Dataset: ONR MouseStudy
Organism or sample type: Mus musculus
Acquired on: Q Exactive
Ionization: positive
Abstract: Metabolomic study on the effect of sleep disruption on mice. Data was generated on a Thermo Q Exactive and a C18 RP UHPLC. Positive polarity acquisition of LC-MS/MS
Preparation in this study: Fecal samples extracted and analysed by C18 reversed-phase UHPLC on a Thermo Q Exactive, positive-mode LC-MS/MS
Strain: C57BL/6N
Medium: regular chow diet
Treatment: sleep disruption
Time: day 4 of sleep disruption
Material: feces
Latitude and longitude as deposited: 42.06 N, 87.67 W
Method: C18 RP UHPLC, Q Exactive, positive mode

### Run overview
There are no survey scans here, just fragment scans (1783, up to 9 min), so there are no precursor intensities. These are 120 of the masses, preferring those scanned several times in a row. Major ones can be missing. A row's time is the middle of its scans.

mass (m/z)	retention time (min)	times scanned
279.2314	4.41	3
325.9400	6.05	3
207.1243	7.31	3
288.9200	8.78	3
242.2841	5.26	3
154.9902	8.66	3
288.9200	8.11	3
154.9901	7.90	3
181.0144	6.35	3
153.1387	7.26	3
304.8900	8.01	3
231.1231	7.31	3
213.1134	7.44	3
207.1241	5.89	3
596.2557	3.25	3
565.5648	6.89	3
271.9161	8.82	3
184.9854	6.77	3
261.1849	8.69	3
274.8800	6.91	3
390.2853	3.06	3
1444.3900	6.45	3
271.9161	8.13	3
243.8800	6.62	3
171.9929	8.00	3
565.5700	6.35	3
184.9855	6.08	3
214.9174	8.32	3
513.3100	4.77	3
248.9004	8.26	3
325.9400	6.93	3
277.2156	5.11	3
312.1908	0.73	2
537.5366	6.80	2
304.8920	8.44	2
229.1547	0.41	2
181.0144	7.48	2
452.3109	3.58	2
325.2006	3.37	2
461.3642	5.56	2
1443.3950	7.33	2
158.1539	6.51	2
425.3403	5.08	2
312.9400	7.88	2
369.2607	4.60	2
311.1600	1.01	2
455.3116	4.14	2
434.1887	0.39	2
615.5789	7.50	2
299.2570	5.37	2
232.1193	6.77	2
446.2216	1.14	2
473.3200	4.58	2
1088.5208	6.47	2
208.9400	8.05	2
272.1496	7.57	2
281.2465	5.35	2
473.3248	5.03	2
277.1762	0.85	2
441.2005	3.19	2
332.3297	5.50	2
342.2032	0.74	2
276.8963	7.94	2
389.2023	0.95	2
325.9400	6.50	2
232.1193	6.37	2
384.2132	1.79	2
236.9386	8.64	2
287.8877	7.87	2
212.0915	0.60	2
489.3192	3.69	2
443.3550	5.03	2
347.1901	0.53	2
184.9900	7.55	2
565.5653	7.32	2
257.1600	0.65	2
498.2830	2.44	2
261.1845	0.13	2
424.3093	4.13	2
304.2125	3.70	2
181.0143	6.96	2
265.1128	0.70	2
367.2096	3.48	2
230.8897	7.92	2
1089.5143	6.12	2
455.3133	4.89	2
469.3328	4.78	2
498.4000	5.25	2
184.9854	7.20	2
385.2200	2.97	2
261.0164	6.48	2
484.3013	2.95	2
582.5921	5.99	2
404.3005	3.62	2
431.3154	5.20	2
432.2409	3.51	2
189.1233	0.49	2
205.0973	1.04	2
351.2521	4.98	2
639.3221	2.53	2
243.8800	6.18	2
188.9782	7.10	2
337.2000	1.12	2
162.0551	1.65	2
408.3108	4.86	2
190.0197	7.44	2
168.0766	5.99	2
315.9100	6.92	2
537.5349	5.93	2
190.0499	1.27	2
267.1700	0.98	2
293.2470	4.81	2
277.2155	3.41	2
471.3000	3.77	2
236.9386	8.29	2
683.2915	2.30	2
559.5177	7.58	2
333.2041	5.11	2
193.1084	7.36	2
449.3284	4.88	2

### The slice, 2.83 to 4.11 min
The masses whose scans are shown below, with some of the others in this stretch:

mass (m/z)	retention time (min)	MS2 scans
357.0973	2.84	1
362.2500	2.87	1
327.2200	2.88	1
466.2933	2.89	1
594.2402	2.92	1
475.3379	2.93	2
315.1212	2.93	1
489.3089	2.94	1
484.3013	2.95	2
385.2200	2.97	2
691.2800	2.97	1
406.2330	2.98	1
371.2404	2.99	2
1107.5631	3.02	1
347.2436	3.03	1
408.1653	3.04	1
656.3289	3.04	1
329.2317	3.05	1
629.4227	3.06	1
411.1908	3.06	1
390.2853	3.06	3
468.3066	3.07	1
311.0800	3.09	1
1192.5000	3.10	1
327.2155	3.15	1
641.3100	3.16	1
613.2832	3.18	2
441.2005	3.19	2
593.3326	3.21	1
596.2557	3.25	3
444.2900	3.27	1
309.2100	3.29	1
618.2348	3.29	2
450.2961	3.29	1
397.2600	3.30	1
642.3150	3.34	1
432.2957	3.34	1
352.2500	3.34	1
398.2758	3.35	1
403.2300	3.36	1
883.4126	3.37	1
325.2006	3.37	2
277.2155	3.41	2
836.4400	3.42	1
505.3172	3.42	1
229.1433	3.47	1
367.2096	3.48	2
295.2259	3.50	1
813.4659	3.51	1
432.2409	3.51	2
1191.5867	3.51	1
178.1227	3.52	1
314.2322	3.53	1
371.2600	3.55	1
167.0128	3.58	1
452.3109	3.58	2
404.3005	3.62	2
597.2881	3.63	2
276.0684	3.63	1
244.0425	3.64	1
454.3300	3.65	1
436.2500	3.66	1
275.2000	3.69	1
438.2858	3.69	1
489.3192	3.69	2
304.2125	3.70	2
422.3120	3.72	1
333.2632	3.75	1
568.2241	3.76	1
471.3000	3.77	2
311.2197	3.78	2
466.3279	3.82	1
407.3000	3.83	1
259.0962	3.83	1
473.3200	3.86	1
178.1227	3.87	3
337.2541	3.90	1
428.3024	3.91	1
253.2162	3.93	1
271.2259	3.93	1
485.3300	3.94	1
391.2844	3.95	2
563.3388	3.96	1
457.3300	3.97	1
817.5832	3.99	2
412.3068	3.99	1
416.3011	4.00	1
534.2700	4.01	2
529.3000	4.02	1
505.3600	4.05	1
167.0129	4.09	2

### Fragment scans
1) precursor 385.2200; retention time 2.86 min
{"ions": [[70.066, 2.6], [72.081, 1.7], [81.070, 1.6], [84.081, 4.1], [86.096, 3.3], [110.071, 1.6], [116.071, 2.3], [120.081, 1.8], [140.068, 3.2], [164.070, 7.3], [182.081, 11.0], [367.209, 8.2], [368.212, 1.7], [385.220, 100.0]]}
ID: Neutral losses: H2O to 367.209. Fragments with one fitting formula: 120.081 C8H10N+, 116.071 C5H10NO2+, 86.096 C5H12N+, 84.081 C5H10N+, 81.070 C6H9+, 72.081 C4H10N+, 70.066 C4H8N+.

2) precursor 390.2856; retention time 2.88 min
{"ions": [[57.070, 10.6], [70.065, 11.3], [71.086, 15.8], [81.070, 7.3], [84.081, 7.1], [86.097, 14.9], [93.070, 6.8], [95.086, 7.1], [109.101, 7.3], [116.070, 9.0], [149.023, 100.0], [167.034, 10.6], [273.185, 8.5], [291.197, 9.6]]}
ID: Tentative composition C20H40NO6+. This scan alone may not settle the call. Confidence 0.69.
Annotated peaks:
291.197 C18H27O3+
273.185 C18H25O2+
167.034 C8H7O4+
149.023 C8H5O3+
116.070 C5H10NO2+
109.101 C8H13+
95.086 C7H11+
93.070 C7H9+
86.097 C5H12N+
84.081 C5H10N+
81.070 C6H9+
71.086 C5H11+
70.065 C4H8N+
57.070 C4H9+

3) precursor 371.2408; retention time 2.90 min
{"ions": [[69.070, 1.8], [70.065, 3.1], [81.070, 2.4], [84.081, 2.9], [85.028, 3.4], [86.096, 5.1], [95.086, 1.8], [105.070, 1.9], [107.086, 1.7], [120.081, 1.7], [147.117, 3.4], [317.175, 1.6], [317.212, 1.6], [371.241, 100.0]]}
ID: Tentative composition C16H31N6O4+. The call may need more than this one scan. Confidence 0.63.
Annotated peaks:
371.241 C16H31N6O4+ precursor
147.117 C11H15+
120.081 C8H10N+
107.086 C8H11+
105.070 C8H9+
95.086 C7H11+
86.096 C5H12N+
85.028 C4H5O2+
84.081 C5H10N+
81.070 C6H9+
70.065 C4H8N+
69.070 C5H9+

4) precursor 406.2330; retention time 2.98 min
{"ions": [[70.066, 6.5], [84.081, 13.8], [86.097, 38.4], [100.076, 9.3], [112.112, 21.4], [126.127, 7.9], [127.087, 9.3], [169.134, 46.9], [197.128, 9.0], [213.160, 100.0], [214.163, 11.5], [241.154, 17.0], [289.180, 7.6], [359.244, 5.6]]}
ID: C21H32N3O5+; most likely C21H31N3O5 as [M+H]+. No structure assigned. Confidence 0.94.
Annotated peaks:
289.180 C18H25O3+
241.154 C12H21N2O3+
213.160 C11H21N2O2+
197.128 C10H17N2O2+
169.134 C9H17N2O+
127.087 C6H11N2O+
126.127 C8H16N+
112.112 C7H14N+
100.076 C5H10NO+
86.097 C5H12N+
84.081 C5H10N+
70.066 C4H8N+

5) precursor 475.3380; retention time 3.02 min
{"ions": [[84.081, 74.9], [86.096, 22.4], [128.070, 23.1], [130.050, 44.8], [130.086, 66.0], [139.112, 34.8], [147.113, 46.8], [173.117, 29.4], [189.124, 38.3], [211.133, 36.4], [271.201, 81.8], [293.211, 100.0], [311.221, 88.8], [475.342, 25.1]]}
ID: Tentative composition C24H47N2O7+. Confidence 0.59.
Annotated peaks:
475.342 C24H47N2O7+ precursor
311.221 C18H31O4+
271.201 C14H27N2O3+
211.133 C12H19O3+
189.124 C8H17N2O3+
173.117 C9H17O3+
147.113 C6H15N2O2+
139.112 C9H15O+
130.086 C6H12NO2+
130.050 C5H8NO3+
128.070 C6H10NO2+
86.096 C5H12N+
84.081 C5H10N+

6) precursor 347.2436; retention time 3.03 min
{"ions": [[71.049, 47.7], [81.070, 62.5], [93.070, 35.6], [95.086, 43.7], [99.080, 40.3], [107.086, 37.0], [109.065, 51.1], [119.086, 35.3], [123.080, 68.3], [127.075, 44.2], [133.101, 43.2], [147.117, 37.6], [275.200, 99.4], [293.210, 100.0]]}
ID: C18H35O6+; most likely C18H34O6 as [M+H]+. No structure assigned. Confidence 0.97.
Annotated peaks:
293.210 C18H29O3+ loss of 3 H2O
275.200 C18H27O2+
147.117 C11H15+
133.101 C10H13+
127.075 C7H11O2+
123.080 C8H11O+
119.086 C9H11+
109.065 C7H9O+
107.086 C8H11+
99.080 C6H11O+
95.086 C7H11+
93.070 C7H9+
81.070 C6H9+
71.049 C4H7O+

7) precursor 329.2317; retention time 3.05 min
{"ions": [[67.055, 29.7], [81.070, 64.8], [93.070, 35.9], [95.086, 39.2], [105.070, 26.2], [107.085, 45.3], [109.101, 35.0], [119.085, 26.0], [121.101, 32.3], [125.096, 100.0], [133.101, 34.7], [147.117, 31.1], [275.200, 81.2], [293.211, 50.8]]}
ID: Comes out with scan 6, and the two masses fit one molecule, C18H34O6, as [M+H]+ there and [M+H-H2O]+ here. Without that clue: Neutral losses: 2 H2O to 293.211, 3 H2O to 275.200. Fragments with one fitting formula: 147.117 C11H15+, 133.101 C10H13+, 119.085 C9H11+, 109.101 C8H13+, 107.085 C8H11+, 105.070 C8H9+, 95.086 C7H11+, 93.070 C7H9+, 81.070 C6H9+, 67.055 C5H7+.

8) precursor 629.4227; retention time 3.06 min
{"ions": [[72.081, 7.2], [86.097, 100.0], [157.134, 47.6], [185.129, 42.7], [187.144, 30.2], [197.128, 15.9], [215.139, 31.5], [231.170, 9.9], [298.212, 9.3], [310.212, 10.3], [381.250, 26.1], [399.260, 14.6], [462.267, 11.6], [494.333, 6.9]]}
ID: C30H57N6O8+; most likely C30H56N6O8 as [M+H]+. No structure assigned. Confidence 0.97.
Annotated peaks:
494.333 C25H44N5O5+
462.267 C20H38N4O8+•
399.260 C19H35N4O5+
310.212 C16H28N3O3+
298.212 C15H28N3O3+
231.170 C11H23N2O3+
215.139 C10H19N2O3+
197.128 C10H17N2O2+
187.144 C9H19N2O2+
185.129 C9H17N2O2+
157.134 C8H17N2O+
86.097 C5H12N+
72.081 C4H10N+

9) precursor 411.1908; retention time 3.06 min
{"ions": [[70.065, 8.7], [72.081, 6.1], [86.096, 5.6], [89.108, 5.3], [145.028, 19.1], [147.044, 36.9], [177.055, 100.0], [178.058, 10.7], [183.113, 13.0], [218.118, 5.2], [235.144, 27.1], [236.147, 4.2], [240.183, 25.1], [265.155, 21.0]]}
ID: C23H27N2O5+; most likely C23H26N2O5 as [M+H]+. No structure assigned. Confidence 0.96.
Annotated peaks:
265.155 C14H21N2O3+
235.144 C13H19N2O2+
218.118 C13H16NO2+
183.113 C9H15N2O2+
177.055 C10H9O3+
147.044 C9H7O2+
145.028 C9H5O2+
89.108 C4H13N2+
86.096 C5H12N+
72.081 C4H10N+
70.065 C4H8N+
Ranked candidates for C23H26N2O5 [M+H]+:
COc1cc(C=CC(=O)NCCCCNC(=O)C=Cc2ccc(O)cc2)ccc1O 44%
Coumaroyl feruloylputrescine, COc1cc(C=CC(=O)N(CCCCN)C(=O)C=Cc2ccc(O)cc2)ccc1O 4%
something else 52%

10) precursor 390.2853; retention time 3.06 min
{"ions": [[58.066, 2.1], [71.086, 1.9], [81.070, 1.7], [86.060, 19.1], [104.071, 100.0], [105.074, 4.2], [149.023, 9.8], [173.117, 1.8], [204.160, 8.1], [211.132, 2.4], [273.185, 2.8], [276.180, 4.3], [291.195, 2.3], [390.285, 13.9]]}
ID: Tentative composition C20H40NO6+. This scan alone may not settle the call. Confidence 0.72.
Annotated peaks:
390.285 C20H40NO6+ precursor
276.180 C13H26NO5+
204.160 C10H22NO3+
149.023 C8H5O3+
104.071 C4H10NO2+
86.060 C4H8NO+

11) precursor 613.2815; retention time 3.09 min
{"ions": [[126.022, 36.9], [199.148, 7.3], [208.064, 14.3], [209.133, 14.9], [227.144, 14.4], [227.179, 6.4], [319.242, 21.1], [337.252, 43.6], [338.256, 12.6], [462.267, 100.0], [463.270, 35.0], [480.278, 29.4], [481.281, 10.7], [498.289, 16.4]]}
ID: [M+NH4]+ of C26H45NO10S2; a weak lead is 3-Sulfocholyltaurine, CC(CCC(=O)NCCS(=O)(=O)O)C1CCC2C3C(O)CC4CC(OS(=O)(=O)O)CCC4(C)C3CC(O)C12C or something close to it. Confidence 0.52. Class: Steroids and steroid derivatives.
Annotated peaks:
498.289 C23H48NO6S2+
480.278 C22H42NO10+
462.267 C22H40NO9+
227.179 C17H23+
227.144 C16H19O+
208.064 C7H14NO4S+
199.148 C15H19+
126.022 C2H8NO3S+
Ranked candidates for C26H45NO10S2 [M+NH4]+:
3-Sulfocholyltaurine, CC(CCC(=O)NCCS(=O)(=O)O)C1CCC2C3C(O)CC4CC(OS(=O)(=O)O)CCC4(C)C3CC(O)C12C 28%
CC(CCC(=O)NCCS(=O)(=O)O)C1CCC2C3C(OS(=O)(=O)O)CC4CC(O)CCC4(C)C3CC(O)C12C 14%
CC(CCC(=O)NCCS(=O)(=O)O)C1CCC2C3C(O)CC4CC(O)CCC4(C)C3CC(OS(=O)(=O)O)C12C (in silico) 3%
something else 55%

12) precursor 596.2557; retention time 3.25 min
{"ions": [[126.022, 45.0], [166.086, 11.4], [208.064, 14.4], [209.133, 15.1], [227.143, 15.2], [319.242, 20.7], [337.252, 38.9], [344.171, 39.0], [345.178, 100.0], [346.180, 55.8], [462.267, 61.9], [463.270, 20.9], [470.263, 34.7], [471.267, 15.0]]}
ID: Tentative composition C26H46NO10S2+. Confidence 0.52.
Annotated peaks:
462.267 C22H40NO9+
337.252 C24H33O+
319.242 C24H31+
227.143 C16H19O+
209.133 C16H17+
208.064 C7H14NO4S+
166.086 C9H12NO2+
126.022 C2H8NO3S+
Ranked candidates for C26H45NO10S2 [M+H]+:
3-Sulfocholyltaurine, CC(CCC(=O)NCCS(=O)(=O)O)C1CCC2C3C(O)CC4CC(OS(=O)(=O)O)CCC4(C)C3CC(O)C12C 35%
something else 65%

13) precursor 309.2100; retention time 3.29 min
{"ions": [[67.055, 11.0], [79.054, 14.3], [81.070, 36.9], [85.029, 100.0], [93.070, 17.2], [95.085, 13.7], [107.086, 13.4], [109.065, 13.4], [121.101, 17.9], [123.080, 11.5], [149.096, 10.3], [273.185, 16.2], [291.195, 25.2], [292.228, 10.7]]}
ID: Fragments with one fitting formula: 107.086 C8H11+, 95.085 C7H11+, 93.070 C7H9+, 85.029 C4H5O2+, 81.070 C6H9+, 79.054 C6H7+, 67.055 C5H7+.

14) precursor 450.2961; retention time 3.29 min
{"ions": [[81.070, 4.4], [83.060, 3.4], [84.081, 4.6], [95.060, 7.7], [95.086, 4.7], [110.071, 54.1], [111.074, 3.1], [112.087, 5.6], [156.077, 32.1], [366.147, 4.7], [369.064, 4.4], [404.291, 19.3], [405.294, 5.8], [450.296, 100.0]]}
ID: Tentative composition C24H40N3O5+. Confidence 0.58.
Annotated peaks:
450.296 C24H40N3O5+ precursor
404.291 C23H38N3O3+ loss of CH2O2
156.077 C6H10N3O2+
112.087 C5H10N3+
110.071 C5H8N3+
95.086 C7H11+
95.060 C5H7N2+
84.081 C5H10N+
83.060 C4H7N2+
81.070 C6H9+

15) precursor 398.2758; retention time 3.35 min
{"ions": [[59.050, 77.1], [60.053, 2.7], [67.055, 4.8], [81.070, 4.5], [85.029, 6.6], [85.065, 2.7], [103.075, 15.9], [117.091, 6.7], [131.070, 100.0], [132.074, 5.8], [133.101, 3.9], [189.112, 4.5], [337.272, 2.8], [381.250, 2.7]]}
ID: C18H40NO8+; most likely C18H36O8 as [M+NH4]+. No structure assigned. Confidence 0.97.
Annotated peaks:
189.112 C9H17O4+
131.070 C6H11O3+
117.091 C6H13O2+
103.075 C5H11O2+
85.029 C4H5O2+
81.070 C6H9+
67.055 C5H7+
59.050 C3H7O+
Ranked candidates for C18H36O8 [M+NH4]+:
CC(O)COC(C)COC(C)COC(C)COC(C)COC(C)C(=O)O (in silico) 20%
CC(O)COC(C)COC(C)COC(C)C(=O)OC(C)COC(C)CO 3%
something else 77%

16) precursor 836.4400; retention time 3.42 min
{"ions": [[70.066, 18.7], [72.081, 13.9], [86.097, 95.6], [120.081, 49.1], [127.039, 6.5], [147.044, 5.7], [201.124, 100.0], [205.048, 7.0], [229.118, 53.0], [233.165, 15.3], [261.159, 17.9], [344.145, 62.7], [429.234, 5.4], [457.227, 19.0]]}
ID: C39H62N7O13+; most likely C39H61N7O13 as [M+H]+. No structure assigned. Confidence 0.92.
Annotated peaks:
261.159 C15H21N2O2+
233.165 C14H21N2O+
205.048 C7H5N6O2+
201.124 C9H17N2O3+
147.044 C9H7O2+
127.039 C6H7O3+
120.081 C8H10N+
86.097 C5H12N+
72.081 C4H10N+
70.066 C4H8N+

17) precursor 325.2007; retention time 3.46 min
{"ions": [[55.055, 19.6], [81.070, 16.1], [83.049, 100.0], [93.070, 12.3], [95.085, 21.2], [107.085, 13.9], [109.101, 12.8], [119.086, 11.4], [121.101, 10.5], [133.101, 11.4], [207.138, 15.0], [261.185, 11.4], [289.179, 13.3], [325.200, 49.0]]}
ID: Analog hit: FA 18:2;O3 | [M+H-H2O]+ | delta +13.9793 | +O -H2. That gives C18H29O5+. The scaffold is a hypothesis.
Annotated peaks:
325.200 C18H29O5+ precursor
289.179 C18H25O3+ loss of 2 H2O
133.101 C10H13+
119.086 C9H11+
109.101 C8H13+
107.085 C8H11+
95.085 C7H11+
93.070 C7H9+
83.049 C5H7O+
81.070 C6H9+
55.055 C4H7+

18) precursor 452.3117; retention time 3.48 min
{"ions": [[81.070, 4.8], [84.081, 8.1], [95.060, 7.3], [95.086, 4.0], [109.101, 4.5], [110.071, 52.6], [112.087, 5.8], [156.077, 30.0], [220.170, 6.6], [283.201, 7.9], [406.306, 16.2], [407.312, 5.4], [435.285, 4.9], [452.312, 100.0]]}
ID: C24H42N3O5+; most likely C24H41N3O5 as [M+H]+. No structure assigned. Confidence 0.89. Class: Carboxylic acids and derivatives.
Annotated peaks:
452.312 C24H42N3O5+ precursor
435.285 C24H39N2O5+ loss of NH3
406.306 C23H40N3O3+ loss of CH2O2
283.201 C15H27N2O3+
220.170 C14H22NO+
156.077 C6H10N3O2+
112.087 C5H10N3+
110.071 C5H8N3+
109.101 C8H13+
95.086 C7H11+
95.060 C5H7N2+
84.081 C5H10N+
81.070 C6H9+
Ranked candidates for C24H41N3O5 [M+H]+:
O=C(O)CCCCCCCCCCCCCCCCC(=O)NC(Cc1cnc[nH]1)C(=O)O (in silico) 12%
O=C(CCCCCCCC1OC1CCCCCCCCO)NC(Cc1cnc[nH]1)C(=O)O (in silico) 4%
something else 84%

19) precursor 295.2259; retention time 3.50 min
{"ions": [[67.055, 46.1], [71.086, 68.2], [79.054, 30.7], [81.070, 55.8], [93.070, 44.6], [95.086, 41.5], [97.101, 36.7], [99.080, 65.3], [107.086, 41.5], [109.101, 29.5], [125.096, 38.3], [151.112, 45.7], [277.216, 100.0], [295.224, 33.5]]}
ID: The ion is C18H31O3+. Confidence 1.00.
Annotated peaks:
295.224 C18H31O3+ precursor
277.216 C18H29O2+ loss of H2O
151.112 C10H15O+
125.096 C8H13O+
109.101 C8H13+
107.086 C8H11+
99.080 C6H11O+
97.101 C7H13+
95.086 C7H11+
93.070 C7H9+
81.070 C6H9+
79.054 C6H7+
71.086 C5H11+
67.055 C5H7+

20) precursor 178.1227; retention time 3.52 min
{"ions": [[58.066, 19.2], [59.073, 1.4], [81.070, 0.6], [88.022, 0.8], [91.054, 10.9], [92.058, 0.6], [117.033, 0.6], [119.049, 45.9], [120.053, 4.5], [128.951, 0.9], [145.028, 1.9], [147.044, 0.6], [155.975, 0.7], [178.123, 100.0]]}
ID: The ion is C11H16NO+. Confidence 1.00.
Annotated peaks:
178.123 C11H16NO+ precursor
119.049 C8H7O+ loss of C3H9N
91.054 C7H7+ loss of C4H9NO
58.066 C3H8N+
Ranked candidates for C11H16NO [M]+:
(3-formylphenyl)methyl-trimethylazanium, C[N+](C)(C)Cc1cccc(C=O)c1 34%
(2-formylphenyl)methyl-trimethylazanium, C[N+](C)(C)Cc1ccccc1C=O 27%
trimethyl(phenacyl)azanium, C[N+](C)(C)CC(=O)c1ccccc1 16%
(4-formylphenyl)methyl-trimethylazanium, C[N+](C)(C)Cc1ccc(C=O)cc1 4%
something else 19%

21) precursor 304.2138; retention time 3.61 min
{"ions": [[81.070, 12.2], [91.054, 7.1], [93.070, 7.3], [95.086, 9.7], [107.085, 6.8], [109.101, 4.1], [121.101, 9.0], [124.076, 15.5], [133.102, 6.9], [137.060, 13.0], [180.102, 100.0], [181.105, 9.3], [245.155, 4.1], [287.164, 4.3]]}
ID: Fragments with one fitting formula: 95.086 C7H11+, 93.070 C7H9+, 91.054 C7H7+, 81.070 C6H9+.

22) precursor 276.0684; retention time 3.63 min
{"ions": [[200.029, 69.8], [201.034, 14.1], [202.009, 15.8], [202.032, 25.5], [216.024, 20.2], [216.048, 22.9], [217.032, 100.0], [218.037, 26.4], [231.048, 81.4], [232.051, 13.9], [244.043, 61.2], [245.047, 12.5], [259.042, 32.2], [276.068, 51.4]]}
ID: The ion is C14H14NO3S+. Confidence 0.90.
Annotated peaks:
276.068 C14H14NO3S+ precursor
259.042 C14H11O3S+ loss of NH3
244.043 C13H10NO2S+ loss of CH4O
231.048 C13H11O2S+ loss of CH3NO
217.032 C12H9O2S+ loss of C2H5NO
216.048 C12H10NOS+ loss of C2H4O2
216.024 C12H8O2S+•
202.032 C11H8NOS+ loss of C3H6O2
202.009 C11H6O2S+•
200.029 C12H8OS+•

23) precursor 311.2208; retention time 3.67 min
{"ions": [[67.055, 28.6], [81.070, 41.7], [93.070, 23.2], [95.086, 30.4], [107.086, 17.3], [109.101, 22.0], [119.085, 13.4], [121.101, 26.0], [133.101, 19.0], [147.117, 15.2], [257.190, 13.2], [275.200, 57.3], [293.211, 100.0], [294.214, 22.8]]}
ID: The ion is C18H31O4+. Confidence 1.00.
Annotated peaks:
293.211 C18H29O3+ loss of H2O
275.200 C18H27O2+ loss of 2 H2O
257.190 C18H25O+ loss of 3 H2O
147.117 C11H15+
133.101 C10H13+
119.085 C9H11+
109.101 C8H13+
107.086 C8H11+
95.086 C7H11+
93.070 C7H9+
81.070 C6H9+
67.055 C5H7+

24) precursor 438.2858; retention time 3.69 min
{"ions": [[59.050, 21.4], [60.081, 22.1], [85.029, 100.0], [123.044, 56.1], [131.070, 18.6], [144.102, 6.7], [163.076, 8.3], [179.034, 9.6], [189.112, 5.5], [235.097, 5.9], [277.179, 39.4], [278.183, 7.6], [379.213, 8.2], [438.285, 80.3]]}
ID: CAR 17:4;O2, C24H39NO6, [M+H]+; acylcarnitine by its class-specific fragments.
Annotated peaks:
438.285 C24H40NO6+ precursor
379.213 C21H31O6+ loss of C3H9N
277.179 C17H25O3+
235.097 C13H15O4+
189.112 C9H17O4+
179.034 C9H7O4+
163.076 C10H11O2+
144.102 C7H14NO2+
131.070 C6H11O3+
123.044 C7H7O2+
85.029 C4H5O2+
60.081 C3H10N+
59.050 C3H7O+

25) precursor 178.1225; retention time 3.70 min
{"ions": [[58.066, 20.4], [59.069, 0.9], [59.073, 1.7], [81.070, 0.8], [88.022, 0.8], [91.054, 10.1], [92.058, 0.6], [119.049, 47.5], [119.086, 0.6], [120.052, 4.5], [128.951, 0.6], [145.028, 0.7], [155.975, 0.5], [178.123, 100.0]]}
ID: The ion is C11H16NO+. Confidence 1.00.
Annotated peaks:
178.123 C11H16NO+ precursor
119.049 C8H7O+ loss of C3H9N
91.054 C7H7+ loss of C4H9NO
58.066 C3H8N+
Ranked candidates for C11H16NO [M]+:
(3-formylphenyl)methyl-trimethylazanium, C[N+](C)(C)Cc1cccc(C=O)c1 34%
(2-formylphenyl)methyl-trimethylazanium, C[N+](C)(C)Cc1ccccc1C=O 27%
trimethyl(phenacyl)azanium, C[N+](C)(C)CC(=O)c1ccccc1 16%
(4-formylphenyl)methyl-trimethylazanium, C[N+](C)(C)Cc1ccc(C=O)cc1 4%
something else 19%

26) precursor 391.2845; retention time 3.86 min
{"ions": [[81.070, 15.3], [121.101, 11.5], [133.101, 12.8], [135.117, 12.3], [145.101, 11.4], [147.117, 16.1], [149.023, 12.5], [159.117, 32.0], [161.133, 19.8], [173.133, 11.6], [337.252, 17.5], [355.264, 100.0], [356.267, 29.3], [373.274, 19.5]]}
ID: C24H39O4+; most likely C24H40O5 as [M+H-H2O]+. No structure assigned. Confidence 0.94. Class: Steroids and steroid derivatives.
Annotated peaks:
373.274 C24H37O3+ loss of H2O
355.264 C24H35O2+ loss of 2 H2O
337.252 C24H33O+ loss of 3 H2O
173.133 C13H17+
161.133 C12H17+
159.117 C12H15+
149.023 C8H5O3+
147.117 C11H15+
145.101 C11H13+
135.117 C10H15+
133.101 C10H13+
81.070 C6H9+
Ranked candidates:
3alpha,12alpha-Dihydroxy-5beta-chol-8-en-24-oic Acid, CC(CCC(=O)O)C1CCC2C3=C(CC(O)C21C)C1(C)CCC(O)CC1CC3 as [M+H]+ 16%
cholic acid, CC(CCC(=O)O)C1CCC2C3C(O)CC4CC(O)CCC4(C)C3CC(O)C12C as [M+H-H2O]+ 10%
avicholic acid, CC(CCC(=O)O)C1C(O)CC2C3C(O)CC4CC(O)CCC4(C)C3CCC21C as [M+H-H2O]+ 3%
something else 71%

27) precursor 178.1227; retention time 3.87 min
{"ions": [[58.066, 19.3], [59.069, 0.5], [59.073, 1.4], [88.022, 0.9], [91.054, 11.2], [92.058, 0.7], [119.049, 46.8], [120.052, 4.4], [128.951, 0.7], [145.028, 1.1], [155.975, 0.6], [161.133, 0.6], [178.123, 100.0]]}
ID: The ion is C11H16NO+. Confidence 1.00.
Annotated peaks:
178.123 C11H16NO+ precursor
119.049 C8H7O+ loss of C3H9N
91.054 C7H7+ loss of C4H9NO
58.066 C3H8N+
Ranked candidates for C11H16NO [M]+:
(3-formylphenyl)methyl-trimethylazanium, C[N+](C)(C)Cc1cccc(C=O)c1 34%
(2-formylphenyl)methyl-trimethylazanium, C[N+](C)(C)Cc1ccccc1C=O 27%
trimethyl(phenacyl)azanium, C[N+](C)(C)CC(=O)c1ccccc1 16%
(4-formylphenyl)methyl-trimethylazanium, C[N+](C)(C)Cc1ccc(C=O)cc1 4%
something else 19%

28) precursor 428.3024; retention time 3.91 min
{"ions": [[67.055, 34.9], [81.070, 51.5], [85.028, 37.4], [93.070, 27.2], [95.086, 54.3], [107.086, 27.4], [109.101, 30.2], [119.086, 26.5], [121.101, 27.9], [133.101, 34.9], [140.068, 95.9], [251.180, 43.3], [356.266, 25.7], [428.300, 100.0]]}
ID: The ion is C23H42NO6+. Confidence 0.90. Class: Fatty Acyls. This scan alone may not settle the call.
Annotated peaks:
428.300 C23H42NO6+ precursor
133.101 C10H13+
119.086 C9H11+
109.101 C8H13+
107.086 C8H11+
95.086 C7H11+
93.070 C7H9+
85.028 C4H5O2+
81.070 C6H9+
67.055 C5H7+

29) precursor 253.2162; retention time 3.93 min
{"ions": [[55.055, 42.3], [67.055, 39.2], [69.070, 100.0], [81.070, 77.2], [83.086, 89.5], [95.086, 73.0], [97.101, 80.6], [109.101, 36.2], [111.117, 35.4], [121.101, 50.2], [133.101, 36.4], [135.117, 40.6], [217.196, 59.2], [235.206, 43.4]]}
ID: The ion is C16H29O2+. Confidence 1.00. Class: Fatty Acyls.
Annotated peaks:
235.206 C16H27O+ loss of H2O
217.196 C16H25+ loss of 2 H2O
135.117 C10H15+
133.101 C10H13+
111.117 C8H15+
109.101 C8H13+
97.101 C7H13+
95.086 C7H11+
83.086 C6H11+
81.070 C6H9+
69.070 C5H9+
67.055 C5H7+
55.055 C4H7+

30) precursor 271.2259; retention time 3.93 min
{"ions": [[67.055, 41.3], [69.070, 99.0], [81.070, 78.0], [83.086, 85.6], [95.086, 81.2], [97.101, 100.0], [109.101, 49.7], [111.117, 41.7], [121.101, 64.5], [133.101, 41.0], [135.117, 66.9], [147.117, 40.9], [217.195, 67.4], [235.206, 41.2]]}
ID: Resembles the [M+H]+ spectrum of 16-hydroxypalmitic acid (O=C(O)CCCCCCCCCCCCCCCO, m/z 273.2424); the precursor differs by -H2. So [M+H]+ of C16H30O3. Reads as two fewer hydrogens (one more ring or double bond). The formula is firmer than the structure.
Annotated peaks:
235.206 C16H27O+ loss of 2 H2O
217.195 C16H25+ loss of 3 H2O
147.117 C11H15+
135.117 C10H15+
133.101 C10H13+
111.117 C8H15+
109.101 C8H13+
97.101 C7H13+
95.086 C7H11+
83.086 C6H11+
81.070 C6H9+
69.070 C5H9+
67.055 C5H7+

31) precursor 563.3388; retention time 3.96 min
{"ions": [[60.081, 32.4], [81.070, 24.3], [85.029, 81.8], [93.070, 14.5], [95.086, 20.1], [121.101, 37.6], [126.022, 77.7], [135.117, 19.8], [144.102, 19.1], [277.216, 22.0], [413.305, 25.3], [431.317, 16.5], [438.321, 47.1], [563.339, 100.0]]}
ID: C27H51N2O8S+; most likely C27H50N2O8S as [M+H]+. No structure assigned. Confidence 0.94.
Annotated peaks:
563.339 C27H51N2O8S+ precursor
438.321 C25H44NO5+
431.317 C24H47O4S+
277.216 C18H29O2+
144.102 C7H14NO2+
135.117 C10H15+
126.022 C2H8NO3S+
95.086 C7H11+
93.070 C7H9+
85.029 C4H5O2+
81.070 C6H9+
60.081 C3H10N+
Ranked candidates for C27H50N2O8S [M+H]+:
C[N+](C)(C)CC(CC(=O)[O-])OC(=O)CCCCCCCC=CCCCCCCCC(=O)NCCS(=O)(=O)O (in silico) 19%
something else 81%

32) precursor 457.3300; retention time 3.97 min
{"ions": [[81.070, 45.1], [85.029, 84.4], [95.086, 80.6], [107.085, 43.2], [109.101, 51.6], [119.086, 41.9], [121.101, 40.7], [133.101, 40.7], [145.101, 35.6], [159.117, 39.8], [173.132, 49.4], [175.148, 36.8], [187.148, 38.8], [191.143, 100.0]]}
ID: The ion is C29H45O4+. Confidence 0.99.
Annotated peaks:
191.143 C13H19O+
187.148 C14H19+
175.148 C13H19+
173.132 C13H17+
159.117 C12H15+
145.101 C11H13+
133.101 C10H13+
119.086 C9H11+
109.101 C8H13+
107.085 C8H11+
95.086 C7H11+
85.029 C4H5O2+
81.070 C6H9+
Ranked candidates:
CC1=C2C3=CCC4C5(C)CC(O)C(O)C(C)C5CCC4(C)C3(C)CCC2(C(=O)O)CCC1C as [M+H]+ 14%
CC(C)=CCCC1=C2C(CC3(C)C2CC(O)C2C4(C)CCC(O)C(C)C4CCC23C)OC1=O as [M+H]+ 7%
CC1C(O)C(=O)CC2(C)C1CCC1(C)C2CC=C2C3CC(C)(C)CCC3(C(=O)O)CCC21C as [M+H]+ (in silico) 5%
16-Desacetylfusidic acid, CC(C)=CCCC(C(=O)O)=C1C(O)CC2(C)C1CC(O)C1C3(C)CCC(O)C(C)C3CCC12C as [M+H-H2O]+ 4%
something else 70%

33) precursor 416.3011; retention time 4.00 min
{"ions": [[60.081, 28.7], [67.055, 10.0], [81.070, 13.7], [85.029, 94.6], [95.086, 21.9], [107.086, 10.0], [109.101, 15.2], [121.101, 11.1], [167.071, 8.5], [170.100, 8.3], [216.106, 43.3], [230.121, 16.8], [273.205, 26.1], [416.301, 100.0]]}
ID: Level 3: CAR 15:1;O2 | C22H41NO6 | [M+H]+.
Annotated peaks:
416.301 C22H42NO6+ precursor
273.205 C15H29O4+
167.071 C9H11O3+
109.101 C8H13+
107.086 C8H11+
95.086 C7H11+
85.029 C4H5O2+
81.070 C6H9+
67.055 C5H7+
60.081 C3H10N+

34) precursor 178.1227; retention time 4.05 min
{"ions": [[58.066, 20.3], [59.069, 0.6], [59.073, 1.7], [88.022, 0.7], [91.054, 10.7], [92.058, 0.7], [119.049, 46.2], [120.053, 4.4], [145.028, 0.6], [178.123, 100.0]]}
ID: The ion is C11H16NO+. Confidence 1.00.
Annotated peaks:
178.123 C11H16NO+ precursor
119.049 C8H7O+ loss of C3H9N
91.054 C7H7+ loss of C4H9NO
58.066 C3H8N+
Ranked candidates for C11H16NO [M]+:
(3-formylphenyl)methyl-trimethylazanium, C[N+](C)(C)Cc1cccc(C=O)c1 34%
(2-formylphenyl)methyl-trimethylazanium, C[N+](C)(C)Cc1ccccc1C=O 27%
trimethyl(phenacyl)azanium, C[N+](C)(C)CC(=O)c1ccccc1 16%
(4-formylphenyl)methyl-trimethylazanium, C[N+](C)(C)Cc1ccc(C=O)cc1 4%
something else 19%

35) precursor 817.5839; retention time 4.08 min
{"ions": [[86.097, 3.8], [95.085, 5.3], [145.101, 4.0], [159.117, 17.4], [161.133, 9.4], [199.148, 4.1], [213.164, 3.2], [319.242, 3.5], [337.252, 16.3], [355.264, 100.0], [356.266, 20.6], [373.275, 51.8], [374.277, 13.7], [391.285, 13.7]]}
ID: The ion is C48H81O10+. Confidence 1.00.
Annotated peaks:
391.285 C24H39O4+
373.275 C24H37O3+
355.264 C24H35O2+
337.252 C24H33O+
199.148 C15H19+
161.133 C12H17+
159.117 C12H15+
95.085 C7H11+

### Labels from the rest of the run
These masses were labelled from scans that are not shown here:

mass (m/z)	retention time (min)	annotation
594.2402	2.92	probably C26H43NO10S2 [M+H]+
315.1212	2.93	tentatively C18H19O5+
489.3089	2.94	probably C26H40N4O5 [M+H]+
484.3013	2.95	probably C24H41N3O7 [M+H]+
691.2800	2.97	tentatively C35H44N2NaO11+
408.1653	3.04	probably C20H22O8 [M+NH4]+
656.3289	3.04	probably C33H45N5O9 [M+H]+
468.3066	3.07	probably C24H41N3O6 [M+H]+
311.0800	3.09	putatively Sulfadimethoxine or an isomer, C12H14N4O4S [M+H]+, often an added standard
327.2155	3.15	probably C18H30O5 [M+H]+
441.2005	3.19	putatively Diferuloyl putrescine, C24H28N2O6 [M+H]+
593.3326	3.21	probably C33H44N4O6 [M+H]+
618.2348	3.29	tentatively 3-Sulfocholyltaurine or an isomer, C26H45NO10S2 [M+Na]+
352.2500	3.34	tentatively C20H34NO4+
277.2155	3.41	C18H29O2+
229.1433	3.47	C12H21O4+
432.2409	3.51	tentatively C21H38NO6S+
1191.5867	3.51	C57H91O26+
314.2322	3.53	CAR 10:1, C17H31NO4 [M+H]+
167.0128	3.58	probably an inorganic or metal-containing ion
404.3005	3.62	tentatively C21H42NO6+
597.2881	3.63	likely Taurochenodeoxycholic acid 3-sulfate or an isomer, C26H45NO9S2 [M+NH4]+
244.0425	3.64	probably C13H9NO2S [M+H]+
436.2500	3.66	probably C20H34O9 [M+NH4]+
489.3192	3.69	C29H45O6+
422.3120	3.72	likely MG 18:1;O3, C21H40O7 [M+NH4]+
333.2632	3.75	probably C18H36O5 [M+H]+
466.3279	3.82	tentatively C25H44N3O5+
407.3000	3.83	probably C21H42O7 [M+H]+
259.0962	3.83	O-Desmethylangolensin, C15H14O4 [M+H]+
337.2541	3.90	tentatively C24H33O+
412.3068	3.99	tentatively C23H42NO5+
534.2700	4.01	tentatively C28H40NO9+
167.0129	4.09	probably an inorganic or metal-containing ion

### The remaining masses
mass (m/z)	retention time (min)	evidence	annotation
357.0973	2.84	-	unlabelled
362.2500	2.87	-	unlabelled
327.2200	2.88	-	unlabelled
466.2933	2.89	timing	probably [M+H-H2O]+ of the molecule that gives 484.3013 (C24H41N3O7)
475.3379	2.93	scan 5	tentatively C24H47N2O7+
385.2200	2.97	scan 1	unlabelled
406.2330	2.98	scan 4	probably C21H31N3O5 [M+H]+
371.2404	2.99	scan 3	tentatively C16H31N6O4+
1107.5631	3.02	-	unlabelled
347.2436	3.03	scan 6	probably C18H34O6 [M+H]+
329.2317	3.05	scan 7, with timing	probably [M+H-H2O]+ of the molecule that gives 347.2436 (C18H34O6)
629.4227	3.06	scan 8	probably C30H56N6O8 [M+H]+
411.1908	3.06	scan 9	probably C23H26N2O5 [M+H]+
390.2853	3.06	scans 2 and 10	tentatively C20H40NO6+
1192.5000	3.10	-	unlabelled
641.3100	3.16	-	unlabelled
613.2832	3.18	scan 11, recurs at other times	tentatively 3-Sulfocholyltaurine or an isomer, C26H45NO10S2 [M+NH4]+ (perhaps background, or a peak's tail)
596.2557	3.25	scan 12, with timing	probably [M+H]+ of the molecule that gives 618.2348 (tentatively 3-Sulfocholyltaurine or an isomer)
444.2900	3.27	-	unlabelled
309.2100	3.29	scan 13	unlabelled
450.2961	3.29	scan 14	tentatively C24H40N3O5+
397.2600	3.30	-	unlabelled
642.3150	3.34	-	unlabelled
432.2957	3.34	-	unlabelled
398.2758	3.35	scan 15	probably C18H36O8 [M+NH4]+
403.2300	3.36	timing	probably [M+Na]+ of the molecule that gives 398.2758 (C18H36O8)
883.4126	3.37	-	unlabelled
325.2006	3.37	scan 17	C18H29O5+
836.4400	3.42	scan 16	probably C39H61N7O13 [M+H]+
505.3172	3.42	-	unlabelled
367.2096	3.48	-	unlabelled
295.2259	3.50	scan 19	C18H31O3+
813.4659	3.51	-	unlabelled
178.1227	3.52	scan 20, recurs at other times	C11H16NO+ (perhaps background, or a peak's tail)
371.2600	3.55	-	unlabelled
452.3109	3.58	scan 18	probably C24H41N3O5 [M+H]+
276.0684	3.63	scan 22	C14H14NO3S+
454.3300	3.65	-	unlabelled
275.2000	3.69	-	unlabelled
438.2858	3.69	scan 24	CAR 17:4;O2, C24H39NO6 [M+H]+
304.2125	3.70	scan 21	unlabelled
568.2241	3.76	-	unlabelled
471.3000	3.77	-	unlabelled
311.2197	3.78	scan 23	C18H31O4+
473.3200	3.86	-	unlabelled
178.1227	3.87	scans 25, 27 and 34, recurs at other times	C11H16NO+ (perhaps background, or a peak's tail)
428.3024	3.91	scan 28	probably C23H42NO6+
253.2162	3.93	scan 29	C16H29O2+
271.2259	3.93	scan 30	probably C16H30O3 [M+H]+
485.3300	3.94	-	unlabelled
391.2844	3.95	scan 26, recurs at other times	probably C24H40O5 [M+H-H2O]+ (perhaps background, or a peak's tail)
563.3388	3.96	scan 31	probably C27H50N2O8S [M+H]+
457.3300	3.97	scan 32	C29H45O4+
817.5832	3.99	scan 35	C48H81O10+
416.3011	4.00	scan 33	CAR 15:1;O2, C22H41NO6 [M+H]+
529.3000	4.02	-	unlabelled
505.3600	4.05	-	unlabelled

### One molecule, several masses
- At 2.95 min, 2 masses probably come from one molecule, C24H41N3O7: 484.3013 [M+H]+ and 466.2933 [M+H-H2O]+.
- At 3.03 min, 2 masses probably come from one molecule, C18H34O6: 347.2436 [M+H]+ and 329.2317 [M+H-H2O]+.
- At 3.29 min, 2 masses probably come from one molecule, tentatively 3-Sulfocholyltaurine or an isomer (C26H45NO10S2): 618.2348 [M+Na]+ and 596.2557 [M+H]+.
- At 3.35 min, 2 masses probably come from one molecule, C18H36O8: 398.2758 [M+NH4]+ and 403.2300 [M+Na]+.